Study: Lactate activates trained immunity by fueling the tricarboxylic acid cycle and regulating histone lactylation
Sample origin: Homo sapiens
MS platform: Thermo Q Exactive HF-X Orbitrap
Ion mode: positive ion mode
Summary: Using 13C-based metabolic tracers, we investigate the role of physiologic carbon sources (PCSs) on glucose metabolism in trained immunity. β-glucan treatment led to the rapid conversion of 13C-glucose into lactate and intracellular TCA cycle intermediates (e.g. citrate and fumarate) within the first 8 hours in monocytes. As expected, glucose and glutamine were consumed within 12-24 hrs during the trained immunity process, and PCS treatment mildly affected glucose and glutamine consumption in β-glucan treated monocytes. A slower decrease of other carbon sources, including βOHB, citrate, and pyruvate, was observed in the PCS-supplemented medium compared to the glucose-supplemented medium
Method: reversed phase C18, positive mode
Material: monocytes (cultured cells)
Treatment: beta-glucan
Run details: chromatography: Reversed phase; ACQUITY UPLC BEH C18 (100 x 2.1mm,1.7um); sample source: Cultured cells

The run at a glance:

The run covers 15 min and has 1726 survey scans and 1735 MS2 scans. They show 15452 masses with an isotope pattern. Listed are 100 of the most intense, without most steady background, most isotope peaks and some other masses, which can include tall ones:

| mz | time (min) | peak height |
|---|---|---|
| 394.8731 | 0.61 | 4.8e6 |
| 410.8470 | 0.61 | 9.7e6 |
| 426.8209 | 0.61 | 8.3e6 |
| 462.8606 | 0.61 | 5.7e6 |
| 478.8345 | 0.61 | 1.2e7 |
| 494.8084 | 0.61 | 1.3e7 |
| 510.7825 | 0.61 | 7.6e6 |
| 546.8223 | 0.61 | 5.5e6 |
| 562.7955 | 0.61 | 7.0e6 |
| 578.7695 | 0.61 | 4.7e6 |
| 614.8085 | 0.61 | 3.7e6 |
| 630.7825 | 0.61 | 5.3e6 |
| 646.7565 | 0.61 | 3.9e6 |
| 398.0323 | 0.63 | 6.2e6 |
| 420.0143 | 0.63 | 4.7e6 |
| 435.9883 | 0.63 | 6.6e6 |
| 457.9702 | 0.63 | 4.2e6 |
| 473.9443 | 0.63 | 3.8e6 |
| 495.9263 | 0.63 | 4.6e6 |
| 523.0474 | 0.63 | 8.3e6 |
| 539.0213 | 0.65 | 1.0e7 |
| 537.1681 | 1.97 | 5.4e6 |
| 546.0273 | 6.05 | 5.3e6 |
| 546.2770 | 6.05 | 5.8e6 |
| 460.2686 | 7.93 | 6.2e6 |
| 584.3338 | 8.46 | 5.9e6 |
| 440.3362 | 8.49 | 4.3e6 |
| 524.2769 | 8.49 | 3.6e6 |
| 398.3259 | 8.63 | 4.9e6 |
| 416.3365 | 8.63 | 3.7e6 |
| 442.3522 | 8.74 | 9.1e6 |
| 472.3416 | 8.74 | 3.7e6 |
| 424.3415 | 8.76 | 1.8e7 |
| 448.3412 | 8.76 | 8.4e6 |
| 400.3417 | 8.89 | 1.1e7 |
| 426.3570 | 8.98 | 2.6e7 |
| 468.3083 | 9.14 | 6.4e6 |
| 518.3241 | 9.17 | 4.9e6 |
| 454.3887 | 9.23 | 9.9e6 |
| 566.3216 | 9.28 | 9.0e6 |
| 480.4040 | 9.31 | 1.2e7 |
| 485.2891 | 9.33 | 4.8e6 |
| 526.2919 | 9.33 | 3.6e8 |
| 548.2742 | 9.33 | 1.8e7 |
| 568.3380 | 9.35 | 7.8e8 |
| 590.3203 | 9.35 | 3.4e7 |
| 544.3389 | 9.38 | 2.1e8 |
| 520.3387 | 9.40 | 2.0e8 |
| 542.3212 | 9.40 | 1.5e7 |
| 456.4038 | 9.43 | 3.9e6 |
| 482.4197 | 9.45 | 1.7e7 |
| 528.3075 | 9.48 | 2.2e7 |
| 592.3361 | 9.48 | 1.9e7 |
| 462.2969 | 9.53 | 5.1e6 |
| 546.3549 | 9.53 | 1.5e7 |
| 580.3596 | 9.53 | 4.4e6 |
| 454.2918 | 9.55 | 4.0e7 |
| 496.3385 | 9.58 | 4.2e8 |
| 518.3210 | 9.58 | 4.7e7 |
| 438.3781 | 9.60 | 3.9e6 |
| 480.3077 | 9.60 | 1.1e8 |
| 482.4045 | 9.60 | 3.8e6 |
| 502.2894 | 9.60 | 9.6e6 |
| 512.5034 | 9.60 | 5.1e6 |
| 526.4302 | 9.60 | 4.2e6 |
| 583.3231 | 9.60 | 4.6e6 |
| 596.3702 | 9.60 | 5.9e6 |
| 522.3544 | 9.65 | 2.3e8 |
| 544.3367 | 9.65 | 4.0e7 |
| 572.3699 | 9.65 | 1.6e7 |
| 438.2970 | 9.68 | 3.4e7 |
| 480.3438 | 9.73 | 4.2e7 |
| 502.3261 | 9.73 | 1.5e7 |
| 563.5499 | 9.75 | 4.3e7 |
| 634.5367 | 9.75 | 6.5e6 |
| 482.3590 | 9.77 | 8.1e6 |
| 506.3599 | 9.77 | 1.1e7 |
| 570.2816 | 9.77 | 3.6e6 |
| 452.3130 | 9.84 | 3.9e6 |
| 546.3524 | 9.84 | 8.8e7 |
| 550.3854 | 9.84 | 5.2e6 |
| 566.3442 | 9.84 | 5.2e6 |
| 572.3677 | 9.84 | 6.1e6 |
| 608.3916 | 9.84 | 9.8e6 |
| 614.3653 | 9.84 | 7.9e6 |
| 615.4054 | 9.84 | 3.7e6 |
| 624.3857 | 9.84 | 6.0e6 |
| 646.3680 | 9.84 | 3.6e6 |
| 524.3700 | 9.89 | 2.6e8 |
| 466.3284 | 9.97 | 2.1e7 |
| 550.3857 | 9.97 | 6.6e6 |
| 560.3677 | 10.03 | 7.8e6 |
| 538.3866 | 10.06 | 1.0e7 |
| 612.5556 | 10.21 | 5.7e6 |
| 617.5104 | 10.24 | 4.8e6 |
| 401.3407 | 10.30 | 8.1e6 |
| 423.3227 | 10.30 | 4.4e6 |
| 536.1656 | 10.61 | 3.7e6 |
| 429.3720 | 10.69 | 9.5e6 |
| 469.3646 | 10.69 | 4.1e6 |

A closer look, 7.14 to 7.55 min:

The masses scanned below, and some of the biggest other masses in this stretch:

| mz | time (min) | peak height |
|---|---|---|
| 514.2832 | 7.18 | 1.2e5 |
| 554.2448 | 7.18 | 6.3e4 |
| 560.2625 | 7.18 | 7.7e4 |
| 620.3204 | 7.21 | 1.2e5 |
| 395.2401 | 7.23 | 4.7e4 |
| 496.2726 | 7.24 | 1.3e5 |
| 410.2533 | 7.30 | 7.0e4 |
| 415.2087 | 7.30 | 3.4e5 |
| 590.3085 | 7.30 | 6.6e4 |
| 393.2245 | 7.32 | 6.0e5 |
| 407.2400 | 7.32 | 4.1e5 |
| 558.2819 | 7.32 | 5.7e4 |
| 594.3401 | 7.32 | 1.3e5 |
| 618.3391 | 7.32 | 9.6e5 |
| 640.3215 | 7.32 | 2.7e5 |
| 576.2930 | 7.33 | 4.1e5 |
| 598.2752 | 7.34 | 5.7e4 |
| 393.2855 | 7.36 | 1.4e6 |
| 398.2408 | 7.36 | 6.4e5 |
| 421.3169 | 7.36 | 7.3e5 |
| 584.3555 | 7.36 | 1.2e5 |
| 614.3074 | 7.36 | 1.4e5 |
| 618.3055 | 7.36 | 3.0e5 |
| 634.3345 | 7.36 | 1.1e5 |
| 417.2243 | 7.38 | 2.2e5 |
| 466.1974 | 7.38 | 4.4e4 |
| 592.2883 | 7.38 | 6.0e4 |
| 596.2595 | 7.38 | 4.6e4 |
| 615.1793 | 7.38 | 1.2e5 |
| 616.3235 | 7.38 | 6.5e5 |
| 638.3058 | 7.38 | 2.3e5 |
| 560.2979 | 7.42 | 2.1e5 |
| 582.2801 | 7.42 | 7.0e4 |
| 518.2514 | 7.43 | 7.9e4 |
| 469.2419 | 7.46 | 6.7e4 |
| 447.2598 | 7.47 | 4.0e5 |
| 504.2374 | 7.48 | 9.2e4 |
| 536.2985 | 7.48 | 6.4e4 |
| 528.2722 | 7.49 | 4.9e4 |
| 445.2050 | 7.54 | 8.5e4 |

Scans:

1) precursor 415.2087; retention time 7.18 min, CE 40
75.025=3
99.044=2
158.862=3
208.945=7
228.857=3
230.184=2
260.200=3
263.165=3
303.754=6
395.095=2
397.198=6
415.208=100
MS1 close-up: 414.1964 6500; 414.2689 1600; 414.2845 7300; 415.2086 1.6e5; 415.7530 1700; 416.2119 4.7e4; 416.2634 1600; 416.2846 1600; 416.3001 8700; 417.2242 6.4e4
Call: Best ion formula, uncertain: C22H32NaO6+.

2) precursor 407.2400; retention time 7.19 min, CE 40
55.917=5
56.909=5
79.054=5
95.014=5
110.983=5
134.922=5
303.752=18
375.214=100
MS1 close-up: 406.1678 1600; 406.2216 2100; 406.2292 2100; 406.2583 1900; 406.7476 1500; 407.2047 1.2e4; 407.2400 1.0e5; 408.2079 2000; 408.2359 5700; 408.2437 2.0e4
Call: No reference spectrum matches. Formula: undetermined. Precursor loses CH4O to 375.214. Low-mass fragments fit 79.054 C6H7+.

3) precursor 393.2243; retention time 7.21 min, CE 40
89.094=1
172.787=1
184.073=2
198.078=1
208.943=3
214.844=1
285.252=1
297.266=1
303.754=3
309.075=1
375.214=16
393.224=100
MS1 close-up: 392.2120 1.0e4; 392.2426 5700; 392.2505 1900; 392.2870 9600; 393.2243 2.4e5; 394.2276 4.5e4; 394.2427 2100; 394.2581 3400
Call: Best ion formula, uncertain: C20H34NaO6+.
Possible structures for C20H34O6 [M+Na]+ (probability): 6-keto-PGF1a, CCCCCC(O)C=CC1C(O)CC(O)C1CC(=O)CCCCC(=O)O: 0.14; grayanotoxin III, CC1(O)CC23CC(O)C4(O)C(CC(O)C4(C)C)C(C)(O)C2CCC1C3O: 0.04; Kalmanol, CC1(O)CC2(O)CC(O)C3(O)C(CC(O)C3(C)C)C(C)(O)C3CCC1C32: 0.04; not listed: 0.78
Fragment ions: 375.214 C20H32NaO5+; 393.224 precursor

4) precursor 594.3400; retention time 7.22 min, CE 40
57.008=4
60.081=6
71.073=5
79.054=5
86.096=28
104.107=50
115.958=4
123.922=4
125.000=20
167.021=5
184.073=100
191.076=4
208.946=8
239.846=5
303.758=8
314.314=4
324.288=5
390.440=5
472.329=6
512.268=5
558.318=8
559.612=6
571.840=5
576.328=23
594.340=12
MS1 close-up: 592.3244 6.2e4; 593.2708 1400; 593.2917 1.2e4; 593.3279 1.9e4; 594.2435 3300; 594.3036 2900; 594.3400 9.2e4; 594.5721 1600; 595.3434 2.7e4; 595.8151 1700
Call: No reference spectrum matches. Candidate ion formulas, none certain: C28H53NO10P+, score 0.59. Top candidate: [M+H]+ of C28H52NO10P. If C28H53NO10P+: fragments: 576.328 C28H51NO9P+, 558.318 C28H49NO8P+, 472.329 C25H46NO7+, 324.288 C20H38NO2+, 125.000 C2H6O4P+, 104.107 C5H14NO+, 86.096 C5H12N+, 79.054 C6H7+, 60.081 C3H10N+. Precursor loses H2O to 576.328.

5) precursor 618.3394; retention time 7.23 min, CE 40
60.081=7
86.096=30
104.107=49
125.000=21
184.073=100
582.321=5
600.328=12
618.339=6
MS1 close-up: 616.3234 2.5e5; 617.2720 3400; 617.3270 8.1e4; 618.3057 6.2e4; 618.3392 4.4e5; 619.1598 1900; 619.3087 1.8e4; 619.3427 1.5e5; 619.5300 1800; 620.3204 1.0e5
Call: C30H53NO10P+; most likely C30H52NO10P as [M+H]+. No structure assigned. Class: Glycerophospholipids.
Fragment ions: 60.081 C3H10N+; 86.096 C5H12N+; 104.107 C5H14NO+; 125.000 C2H6O4P+; 582.321 C30H49NO8P+; 600.328 C30H51NO9P+; 618.339 precursor

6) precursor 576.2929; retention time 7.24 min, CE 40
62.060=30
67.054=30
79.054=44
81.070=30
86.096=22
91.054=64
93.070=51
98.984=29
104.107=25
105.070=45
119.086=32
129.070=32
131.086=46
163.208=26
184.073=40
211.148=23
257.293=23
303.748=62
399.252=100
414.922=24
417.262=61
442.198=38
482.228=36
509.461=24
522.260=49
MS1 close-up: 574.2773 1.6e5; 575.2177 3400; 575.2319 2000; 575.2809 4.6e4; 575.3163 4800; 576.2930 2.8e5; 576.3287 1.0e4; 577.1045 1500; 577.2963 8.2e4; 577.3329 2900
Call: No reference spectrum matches. Formula: undetermined. Precursor loses 3 H2O to 522.260. Low-mass fragments fit 131.086 C10H11+, 129.070 C10H9+, 119.086 C9H11+, 105.070 C8H9+, 104.107 C5H14NO+, 93.070 C7H9+, 91.054 C7H7+, 86.096 C5H12N+, 81.070 C6H9+, 79.054 C6H7+, 67.054 C5H7+, 62.060 C2H8NO+. Often a marker: 104.107 (choline), 91.054 (benzyl or tropylium); isomers are possible.

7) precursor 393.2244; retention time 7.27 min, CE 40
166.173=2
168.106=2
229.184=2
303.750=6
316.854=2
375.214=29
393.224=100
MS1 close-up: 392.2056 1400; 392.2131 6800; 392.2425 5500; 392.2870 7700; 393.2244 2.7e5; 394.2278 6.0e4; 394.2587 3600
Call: C20H34NaO6+; most likely C20H34O6 as [M+Na]+. No structure assigned.
Possible structures for C20H34O6 [M+Na]+ (probability): 6-keto-PGF1a, CCCCCC(O)C=CC1C(O)CC(O)C1CC(=O)CCCCC(=O)O: 0.29; grayanotoxin III, CC1(O)CC23CC(O)C4(O)C(CC(O)C4(C)C)C(C)(O)C2CCC1C3O: 0.03; Kalmanol, CC1(O)CC2(O)CC(O)C3(O)C(CC(O)C3(C)C)C(C)(O)C3CCC1C32: 0.03; not listed: 0.65
Fragment ions: 375.214 C20H32NaO5+; 393.224 precursor

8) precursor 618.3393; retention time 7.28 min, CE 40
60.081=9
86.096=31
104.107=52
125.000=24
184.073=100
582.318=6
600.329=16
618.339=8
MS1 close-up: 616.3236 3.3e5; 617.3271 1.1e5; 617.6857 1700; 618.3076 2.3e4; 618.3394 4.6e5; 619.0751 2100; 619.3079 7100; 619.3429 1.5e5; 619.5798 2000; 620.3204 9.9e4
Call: C30H53NO10P+; most likely C30H52NO10P as [M+H]+. No structure assigned. Class: Glycerophospholipids.
Fragment ions: 60.081 C3H10N+; 86.096 C5H12N+; 104.107 C5H14NO+; 125.000 C2H6O4P+; 582.318 C30H49NO8P+; 600.329 C30H51NO9P+; 618.339 precursor

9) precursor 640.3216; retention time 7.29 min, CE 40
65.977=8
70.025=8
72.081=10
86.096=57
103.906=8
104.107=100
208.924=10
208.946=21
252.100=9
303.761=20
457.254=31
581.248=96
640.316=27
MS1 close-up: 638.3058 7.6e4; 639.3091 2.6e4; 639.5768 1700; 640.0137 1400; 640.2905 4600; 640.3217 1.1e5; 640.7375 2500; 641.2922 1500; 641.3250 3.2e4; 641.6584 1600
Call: Appears at about the same time as scan 5, and the two masses fit one molecule, C30H52NO10P, as [M+H]+ there and [M+Na]+ here. Likely the lipid PC 22:4;O2 (C30H52NO10P, [M+Na]+).
Fragment ions: 72.081 C4H10N+; 86.096 C5H12N+; 104.107 C5H14NO+; 208.946 C2H3NaO8P+; 581.248 C27H43NaO10P+; 640.316 precursor

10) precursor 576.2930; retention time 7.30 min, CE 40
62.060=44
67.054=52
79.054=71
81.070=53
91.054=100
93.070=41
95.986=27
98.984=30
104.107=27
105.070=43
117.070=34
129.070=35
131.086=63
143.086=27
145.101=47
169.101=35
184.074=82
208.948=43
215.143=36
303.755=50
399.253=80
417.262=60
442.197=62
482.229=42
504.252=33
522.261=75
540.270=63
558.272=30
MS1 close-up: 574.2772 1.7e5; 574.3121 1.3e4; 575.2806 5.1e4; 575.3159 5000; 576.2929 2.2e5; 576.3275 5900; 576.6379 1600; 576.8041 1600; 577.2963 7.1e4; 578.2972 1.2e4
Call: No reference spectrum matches. Candidate ion formulas, none certain: C27H47NO10P+, score 0.74. Top candidate: [M+H]+ of C27H46NO10P. If C27H47NO10P+: assigned product ions: 522.261 C27H41NO7P+, 504.252 C27H39NO6P+, 482.229 C24H37NO7P+, 442.197 C21H33NO7P+, 399.253 C25H35O4+, 215.143 C15H19O+, 208.948 C4H2O8P+, 169.101 C13H13+, 145.101 C11H13+, 143.086 C11H11+, 131.086 C10H11+, 129.070 C10H9+, 117.070 C9H9+, 105.070 C8H9+, 104.107 C5H14NO+, 98.984 H4O4P+, 93.070 C7H9+, 91.054 C7H7+, 81.070 C6H9+, 79.054 C6H7+, 67.054 C5H7+, 62.060 C2H8NO+. Precursor loses 3 H2O to 522.261.

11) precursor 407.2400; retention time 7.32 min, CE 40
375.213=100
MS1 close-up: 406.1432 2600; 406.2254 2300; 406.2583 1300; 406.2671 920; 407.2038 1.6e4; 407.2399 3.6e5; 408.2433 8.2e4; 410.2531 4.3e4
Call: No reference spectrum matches. Formula: undetermined. Precursor loses CH4O to 375.213.

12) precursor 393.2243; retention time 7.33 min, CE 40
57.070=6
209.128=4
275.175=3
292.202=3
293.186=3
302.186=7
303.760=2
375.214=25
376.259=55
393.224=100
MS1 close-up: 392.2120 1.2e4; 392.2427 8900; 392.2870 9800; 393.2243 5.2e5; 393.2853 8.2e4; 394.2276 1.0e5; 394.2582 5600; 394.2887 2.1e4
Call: Composition C20H34NaO6+; not identified further. This scan alone may not settle the call.

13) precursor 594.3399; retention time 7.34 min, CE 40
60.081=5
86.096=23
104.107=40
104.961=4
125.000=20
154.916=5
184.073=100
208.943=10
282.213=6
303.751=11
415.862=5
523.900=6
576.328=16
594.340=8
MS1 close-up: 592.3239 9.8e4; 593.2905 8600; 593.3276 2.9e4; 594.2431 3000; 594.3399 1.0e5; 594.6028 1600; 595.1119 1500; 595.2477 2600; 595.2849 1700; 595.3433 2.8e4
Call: Level 4: C28H52NO10P | [M+H]+.
Fragment ions: 60.081 C3H10N+; 86.096 C5H12N+; 104.107 C5H14NO+; 125.000 C2H6O4P+; 576.328 C28H51NO9P+; 594.340 precursor

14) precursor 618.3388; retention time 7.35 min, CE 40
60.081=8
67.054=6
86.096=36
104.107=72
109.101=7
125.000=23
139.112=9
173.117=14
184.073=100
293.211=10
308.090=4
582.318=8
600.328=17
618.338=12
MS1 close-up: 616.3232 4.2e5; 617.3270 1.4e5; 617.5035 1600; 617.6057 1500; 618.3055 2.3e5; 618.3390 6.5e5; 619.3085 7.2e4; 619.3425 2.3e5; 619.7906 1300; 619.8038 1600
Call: Appears at about the same time as scan 9, and the two masses fit one molecule, C30H52NO10P, as [M+Na]+ there and [M+H]+ here. The ion is then C30H53NO10P+.
Fragment ions: 60.081 C3H10N+; 67.054 C5H7+; 86.096 C5H12N+; 104.107 C5H14NO+; 109.101 C8H13+; 125.000 C2H6O4P+; 139.112 C9H15O+; 173.117 C9H17O3+; 293.211 C18H29O3+; 582.318 C30H49NO8P+; 600.328 C30H51NO9P+; 618.338 precursor

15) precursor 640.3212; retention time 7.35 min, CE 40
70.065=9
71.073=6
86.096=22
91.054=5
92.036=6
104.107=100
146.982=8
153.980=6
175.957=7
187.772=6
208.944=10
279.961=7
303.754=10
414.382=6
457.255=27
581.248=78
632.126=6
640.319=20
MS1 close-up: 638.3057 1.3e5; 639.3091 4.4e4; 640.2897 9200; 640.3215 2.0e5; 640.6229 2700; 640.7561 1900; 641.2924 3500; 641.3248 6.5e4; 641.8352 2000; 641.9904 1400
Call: Appears at about the same time as scan 5, and together they fit one molecule, C30H52NO10P, as [M+H]+ there and [M+Na]+ here. Likely the lipid PC 22:4;O2 (C30H52NO10P, [M+Na]+).
Fragment ions: 70.065 C4H8N+; 86.096 C5H12N+; 91.054 C7H7+; 104.107 C5H14NO+; 146.982 C2H5NaO4P+; 581.248 C27H43NaO10P+; 640.319 precursor

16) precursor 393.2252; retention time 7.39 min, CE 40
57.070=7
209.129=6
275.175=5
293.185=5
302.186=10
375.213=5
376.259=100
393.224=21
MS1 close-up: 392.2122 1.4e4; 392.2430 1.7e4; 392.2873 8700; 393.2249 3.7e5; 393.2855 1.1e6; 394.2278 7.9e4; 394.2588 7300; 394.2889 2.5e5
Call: Composition C20H34NaO6+; not identified further. This scan alone may not settle the call. Some main peaks are unassigned, so the spectrum may be mixed. The spectrum may be mixed.

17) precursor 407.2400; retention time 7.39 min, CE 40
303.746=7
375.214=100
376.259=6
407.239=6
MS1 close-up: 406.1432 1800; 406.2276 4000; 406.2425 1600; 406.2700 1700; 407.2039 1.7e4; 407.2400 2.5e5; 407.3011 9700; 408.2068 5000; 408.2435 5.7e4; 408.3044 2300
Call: Best ion formula, uncertain: C21H36NaO6+.
Fragment ions: 375.214 C20H32NaO5+; 407.239 precursor

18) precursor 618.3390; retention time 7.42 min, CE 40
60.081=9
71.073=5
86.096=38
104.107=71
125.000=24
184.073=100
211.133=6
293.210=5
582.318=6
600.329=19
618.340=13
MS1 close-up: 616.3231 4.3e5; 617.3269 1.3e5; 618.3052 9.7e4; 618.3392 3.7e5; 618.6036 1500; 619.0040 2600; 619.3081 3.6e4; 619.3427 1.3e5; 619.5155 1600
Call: Elutes with scan 9, and together they fit one molecule, C30H52NO10P, as [M+Na]+ there and [M+H]+ here. The ion is then C30H53NO10P+.
Fragment ions: 60.081 C3H10N+; 86.096 C5H12N+; 104.107 C5H14NO+; 125.000 C2H6O4P+; 211.133 C12H19O3+; 293.210 C18H29O3+; 582.318 C30H49NO8P+; 600.329 C30H51NO9P+; 618.340 precursor

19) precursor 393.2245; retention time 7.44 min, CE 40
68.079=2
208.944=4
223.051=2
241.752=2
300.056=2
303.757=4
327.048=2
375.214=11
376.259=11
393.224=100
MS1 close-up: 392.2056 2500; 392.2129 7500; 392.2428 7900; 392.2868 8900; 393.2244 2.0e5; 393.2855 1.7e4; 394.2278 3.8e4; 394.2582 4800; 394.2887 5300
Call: Composition C20H34NaO6+; not identified further.

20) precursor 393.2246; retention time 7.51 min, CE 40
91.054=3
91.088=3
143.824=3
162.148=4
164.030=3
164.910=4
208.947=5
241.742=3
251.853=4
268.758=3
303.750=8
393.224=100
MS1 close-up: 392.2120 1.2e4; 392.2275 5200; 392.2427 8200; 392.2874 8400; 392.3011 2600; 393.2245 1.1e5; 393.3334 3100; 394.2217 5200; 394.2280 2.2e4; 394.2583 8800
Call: Composition C20H34NaO6+; not identified further. This scan alone may not settle the call.

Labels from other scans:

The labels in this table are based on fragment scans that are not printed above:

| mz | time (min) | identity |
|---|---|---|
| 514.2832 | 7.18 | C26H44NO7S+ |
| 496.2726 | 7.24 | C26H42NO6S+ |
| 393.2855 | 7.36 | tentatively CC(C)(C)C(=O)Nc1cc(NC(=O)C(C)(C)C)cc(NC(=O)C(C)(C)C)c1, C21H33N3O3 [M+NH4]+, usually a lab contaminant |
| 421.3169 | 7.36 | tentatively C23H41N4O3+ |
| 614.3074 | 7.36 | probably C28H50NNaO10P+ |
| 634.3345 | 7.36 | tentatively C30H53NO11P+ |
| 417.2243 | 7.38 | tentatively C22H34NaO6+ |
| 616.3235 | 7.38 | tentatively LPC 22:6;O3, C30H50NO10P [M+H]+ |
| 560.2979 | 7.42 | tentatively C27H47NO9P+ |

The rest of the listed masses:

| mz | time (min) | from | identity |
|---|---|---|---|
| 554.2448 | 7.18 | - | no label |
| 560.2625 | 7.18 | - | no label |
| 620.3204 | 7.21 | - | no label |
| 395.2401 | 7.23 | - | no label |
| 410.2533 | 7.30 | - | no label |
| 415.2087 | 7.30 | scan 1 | tentatively C22H32NaO6+ |
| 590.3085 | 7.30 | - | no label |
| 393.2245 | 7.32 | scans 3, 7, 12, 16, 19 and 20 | probably C20H34O6 [M+Na]+ |
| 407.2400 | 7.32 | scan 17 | tentatively C21H36NaO6+ |
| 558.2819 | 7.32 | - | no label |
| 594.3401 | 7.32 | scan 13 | probably C28H52NO10P [M+H]+ |
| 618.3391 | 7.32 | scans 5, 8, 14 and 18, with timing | probably [M+H]+ of the molecule that gives 640.3215 (likely PC 22:4;O2) |
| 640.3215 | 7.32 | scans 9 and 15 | likely PC 22:4;O2, C30H52NO10P [M+Na]+ |
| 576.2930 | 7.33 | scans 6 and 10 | no label |
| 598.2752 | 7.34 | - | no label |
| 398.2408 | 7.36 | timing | probably [M+Na]+ of the molecule that gives 393.2855 (C21H33N3O3), usually a lab contaminant |
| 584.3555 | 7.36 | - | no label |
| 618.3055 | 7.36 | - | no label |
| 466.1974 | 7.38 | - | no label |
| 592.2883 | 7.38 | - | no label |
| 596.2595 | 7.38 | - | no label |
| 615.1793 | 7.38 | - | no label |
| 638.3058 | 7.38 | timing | probably [M+Na]+ of the molecule that gives 616.3235 (tentatively LPC 22:6;O3) |
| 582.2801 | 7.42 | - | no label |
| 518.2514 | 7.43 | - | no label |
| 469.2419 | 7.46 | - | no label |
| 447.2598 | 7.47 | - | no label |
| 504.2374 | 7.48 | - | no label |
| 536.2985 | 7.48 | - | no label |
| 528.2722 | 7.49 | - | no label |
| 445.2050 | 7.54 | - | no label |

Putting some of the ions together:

- At 7.32 min, 2 masses probably come from one molecule, likely PC 22:4;O2 (C30H52NO10P): 640.3215 [M+Na]+ and 618.3391 [M+H]+.
- At 7.36 min, 2 masses probably come from one molecule, tentatively CC(C)(C)C(=O)Nc1cc(NC(=O)C(C)(C)C)cc(NC(=O)C(C)(C)C)c1 (C21H33N3O3), usually a lab contaminant: 393.2855 [M+NH4]+ and 398.2408 [M+Na]+.
- At 7.38 min, 2 masses probably come from one molecule, tentatively LPC 22:6;O3 (C30H50NO10P): 616.3235 [M+H]+ and 638.3058 [M+Na]+.